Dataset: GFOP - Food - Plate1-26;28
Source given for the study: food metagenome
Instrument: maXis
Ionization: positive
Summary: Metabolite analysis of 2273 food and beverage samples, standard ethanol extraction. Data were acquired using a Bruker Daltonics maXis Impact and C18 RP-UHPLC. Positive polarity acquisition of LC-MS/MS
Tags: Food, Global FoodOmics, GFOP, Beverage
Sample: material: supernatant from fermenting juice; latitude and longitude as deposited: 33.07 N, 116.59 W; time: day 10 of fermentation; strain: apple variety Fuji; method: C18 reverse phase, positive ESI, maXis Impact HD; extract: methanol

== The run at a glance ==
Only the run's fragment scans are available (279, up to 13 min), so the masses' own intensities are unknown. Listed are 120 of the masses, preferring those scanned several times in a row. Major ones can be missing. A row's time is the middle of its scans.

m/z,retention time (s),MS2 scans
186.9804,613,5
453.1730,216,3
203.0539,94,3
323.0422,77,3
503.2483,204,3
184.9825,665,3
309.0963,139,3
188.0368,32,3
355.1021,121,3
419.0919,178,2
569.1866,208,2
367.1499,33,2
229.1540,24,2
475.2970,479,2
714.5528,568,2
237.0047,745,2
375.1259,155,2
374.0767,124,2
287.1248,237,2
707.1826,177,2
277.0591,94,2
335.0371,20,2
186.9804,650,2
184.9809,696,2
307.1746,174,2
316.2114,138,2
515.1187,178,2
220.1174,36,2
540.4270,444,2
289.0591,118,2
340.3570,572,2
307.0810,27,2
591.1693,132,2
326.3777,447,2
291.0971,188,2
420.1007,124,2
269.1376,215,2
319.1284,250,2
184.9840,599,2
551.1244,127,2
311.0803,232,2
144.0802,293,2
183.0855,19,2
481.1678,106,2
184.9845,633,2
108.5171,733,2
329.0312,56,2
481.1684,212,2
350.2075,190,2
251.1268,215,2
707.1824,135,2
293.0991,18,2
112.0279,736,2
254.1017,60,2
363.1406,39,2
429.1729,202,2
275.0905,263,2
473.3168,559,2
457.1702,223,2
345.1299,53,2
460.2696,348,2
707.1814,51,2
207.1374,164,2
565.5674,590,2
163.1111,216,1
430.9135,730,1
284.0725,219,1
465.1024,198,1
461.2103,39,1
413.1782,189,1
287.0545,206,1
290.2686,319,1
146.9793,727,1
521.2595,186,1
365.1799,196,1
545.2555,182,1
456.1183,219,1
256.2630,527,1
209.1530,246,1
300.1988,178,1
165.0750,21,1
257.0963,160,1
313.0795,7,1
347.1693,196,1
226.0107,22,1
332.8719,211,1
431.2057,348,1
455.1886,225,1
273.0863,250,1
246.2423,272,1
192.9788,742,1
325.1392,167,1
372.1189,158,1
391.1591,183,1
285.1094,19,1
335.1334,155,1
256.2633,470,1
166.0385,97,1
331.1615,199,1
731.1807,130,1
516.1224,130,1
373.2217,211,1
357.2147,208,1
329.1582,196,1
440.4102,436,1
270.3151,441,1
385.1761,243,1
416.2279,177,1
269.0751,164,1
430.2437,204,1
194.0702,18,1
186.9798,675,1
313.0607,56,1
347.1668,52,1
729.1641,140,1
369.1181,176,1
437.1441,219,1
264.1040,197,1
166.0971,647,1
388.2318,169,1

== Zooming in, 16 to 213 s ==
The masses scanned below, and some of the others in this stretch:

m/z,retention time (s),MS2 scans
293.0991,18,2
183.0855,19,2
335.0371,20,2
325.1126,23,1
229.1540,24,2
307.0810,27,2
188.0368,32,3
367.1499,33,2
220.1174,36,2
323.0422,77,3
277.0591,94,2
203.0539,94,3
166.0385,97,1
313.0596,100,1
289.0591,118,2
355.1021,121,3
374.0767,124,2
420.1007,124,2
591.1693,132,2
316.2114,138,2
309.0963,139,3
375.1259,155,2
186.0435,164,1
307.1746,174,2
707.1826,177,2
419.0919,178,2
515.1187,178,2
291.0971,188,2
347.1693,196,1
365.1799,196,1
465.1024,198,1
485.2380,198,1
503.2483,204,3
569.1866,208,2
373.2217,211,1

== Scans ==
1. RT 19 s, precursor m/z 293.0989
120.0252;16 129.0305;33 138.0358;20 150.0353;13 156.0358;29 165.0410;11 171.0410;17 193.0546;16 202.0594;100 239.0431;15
Tentative composition C10H10N10Na+. This ion alone may not settle the call.

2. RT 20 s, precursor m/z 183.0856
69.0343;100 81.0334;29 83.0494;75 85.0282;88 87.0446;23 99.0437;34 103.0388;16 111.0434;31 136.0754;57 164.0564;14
The ion is C6H15O6+.
Peaks:
  69.0343 C4H5O+
  81.0334 C5H5O+
  83.0494 C5H7O+
  85.0282 C4H5O2+
  87.0446 C4H7O2+
  99.0437 C5H7O2+
  103.0388 C4H7O3+
  111.0434 C6H7O2+

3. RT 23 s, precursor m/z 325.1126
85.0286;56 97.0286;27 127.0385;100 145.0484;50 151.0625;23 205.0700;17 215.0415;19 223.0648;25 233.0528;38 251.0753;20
The ion is C12H21O10+.
Peaks:
  85.0286 C4H5O2+
  97.0286 C5H5O2+
  127.0385 C6H7O3+
  145.0484 C6H9O4+
  205.0700 C8H13O6+
  251.0753 C9H15O8+ (loss of C3H6O2)

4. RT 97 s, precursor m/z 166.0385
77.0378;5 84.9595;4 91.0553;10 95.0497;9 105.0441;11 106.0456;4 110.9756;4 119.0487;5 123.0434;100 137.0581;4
Fragments with one fitting formula: 105.0441 C6H5N2+.

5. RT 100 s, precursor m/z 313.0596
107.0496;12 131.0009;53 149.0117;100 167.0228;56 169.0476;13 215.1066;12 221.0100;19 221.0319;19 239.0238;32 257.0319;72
Candidate ion formulas, none certain: C11H13N4O5S+, score 0.29. Fragments with one fitting formula: 107.0496 C7H7O+.

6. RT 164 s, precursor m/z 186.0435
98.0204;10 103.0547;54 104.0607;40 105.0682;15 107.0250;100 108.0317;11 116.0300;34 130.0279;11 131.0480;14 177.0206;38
Unknown.

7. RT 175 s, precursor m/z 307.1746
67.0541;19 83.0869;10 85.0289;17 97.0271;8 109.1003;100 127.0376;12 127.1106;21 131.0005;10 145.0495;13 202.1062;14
The ion is C14H27O7+.
Peaks:
  67.0541 C5H7+
  85.0289 C4H5O2+
  97.0271 C5H5O2+
  109.1003 C8H13+
  127.0376 C6H7O3+
  127.1106 C8H15O+
  145.0495 C6H9O4+

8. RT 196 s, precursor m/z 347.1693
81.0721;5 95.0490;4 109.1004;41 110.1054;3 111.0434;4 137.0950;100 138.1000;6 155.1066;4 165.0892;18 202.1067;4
The ion is C16H27O8+.
Peaks:
  109.1004 C8H13+
  137.0950 C9H13O+
  155.1066 C9H15O2+

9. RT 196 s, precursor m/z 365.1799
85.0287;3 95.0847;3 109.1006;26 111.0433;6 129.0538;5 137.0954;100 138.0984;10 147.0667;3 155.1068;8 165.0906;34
C16H29O9+; most likely C16H28O9 as [M+H]+. No structure assigned.
Ranked candidates for C16H28O9 [M+H]+:
  CC(=CCCC(C)CC(=O)O)C(=O)OCC(O)C(O)C(O)C(O)CO (in silico), p=0.12
  other, p=0.88
Peaks:
  109.1006 C8H13+
  111.0433 C6H7O2+
  129.0538 C6H9O3+
  137.0954 C9H13O+
  155.1068 C9H15O2+
  165.0906 C10H13O2+

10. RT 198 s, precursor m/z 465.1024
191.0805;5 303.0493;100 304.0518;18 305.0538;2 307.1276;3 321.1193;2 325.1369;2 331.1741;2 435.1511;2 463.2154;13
Level 2: Hyperoside | C21H20O12 | [M+H]+ | c1cc(O)c(O)cc1-c1oc2cc(O)cc(O)c2c(=O)c1OC1OC(CO)C(O)C(O)C1O Could also be Isoquercitroside (O=c1c(OC2OC(C(O)CO)C(O)C2O)c(-c2ccc(O)c(O)c2)oc2cc(O)cc(O)c12).
Peaks:
  303.0493 C15H11O7+

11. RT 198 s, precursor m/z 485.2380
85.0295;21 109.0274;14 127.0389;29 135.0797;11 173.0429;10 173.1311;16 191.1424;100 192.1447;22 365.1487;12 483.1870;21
The ion is C24H37O10+. This ion alone may not settle the call.
Peaks:
  109.0274 C6H5O2+
  127.0389 C6H7O3+
  135.0797 C9H11O+
  173.0429 C7H9O5+
  173.1311 C13H17+
  191.1424 C13H19O+

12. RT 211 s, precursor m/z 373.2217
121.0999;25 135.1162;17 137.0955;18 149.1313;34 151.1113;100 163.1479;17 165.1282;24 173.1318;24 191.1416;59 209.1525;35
C19H33O7+; most likely C19H32O7 as [M+H]+. No structure assigned.
Peaks:
  121.0999 C9H13+
  135.1162 C10H15+
  137.0955 C9H13O+
  149.1313 C11H17+
  151.1113 C10H15O+
  163.1479 C12H19+
  173.1318 C13H17+
  191.1416 C13H19O+
  209.1525 C13H21O2+

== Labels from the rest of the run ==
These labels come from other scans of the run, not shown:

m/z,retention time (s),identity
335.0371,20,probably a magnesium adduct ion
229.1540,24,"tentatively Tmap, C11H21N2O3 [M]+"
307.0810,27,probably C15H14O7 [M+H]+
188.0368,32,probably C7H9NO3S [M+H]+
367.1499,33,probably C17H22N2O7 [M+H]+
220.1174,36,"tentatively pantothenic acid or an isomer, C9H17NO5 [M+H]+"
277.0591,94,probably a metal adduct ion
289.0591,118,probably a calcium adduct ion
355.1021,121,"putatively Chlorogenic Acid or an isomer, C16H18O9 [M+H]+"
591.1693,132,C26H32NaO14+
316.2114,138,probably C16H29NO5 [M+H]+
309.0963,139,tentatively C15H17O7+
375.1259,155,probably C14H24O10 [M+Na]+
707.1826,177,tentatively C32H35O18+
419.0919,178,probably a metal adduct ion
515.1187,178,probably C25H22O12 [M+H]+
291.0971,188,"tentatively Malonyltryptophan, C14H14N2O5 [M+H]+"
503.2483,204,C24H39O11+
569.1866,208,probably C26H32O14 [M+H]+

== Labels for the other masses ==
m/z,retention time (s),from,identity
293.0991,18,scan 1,tentatively C10H10N10Na+
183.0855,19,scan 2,C6H15O6+
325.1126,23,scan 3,C12H21O10+
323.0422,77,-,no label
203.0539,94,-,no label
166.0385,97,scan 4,no label
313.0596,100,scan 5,no label
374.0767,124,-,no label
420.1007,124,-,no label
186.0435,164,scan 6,no label
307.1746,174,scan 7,C14H27O7+
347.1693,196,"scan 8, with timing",probably [M+H-H2O]+ of the molecule that gives 365.1799 (C16H28O9)
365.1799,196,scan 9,probably C16H28O9 [M+H]+
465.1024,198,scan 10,"putatively Hyperoside or an isomer, C21H20O12 [M+H]+"
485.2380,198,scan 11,probably C24H37O10+
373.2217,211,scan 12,probably C19H32O7 [M+H]+

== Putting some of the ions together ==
- At 196 s, 2 masses probably come from one molecule, C16H28O9: 365.1799 [M+H]+ and 347.1693 [M+H-H2O]+.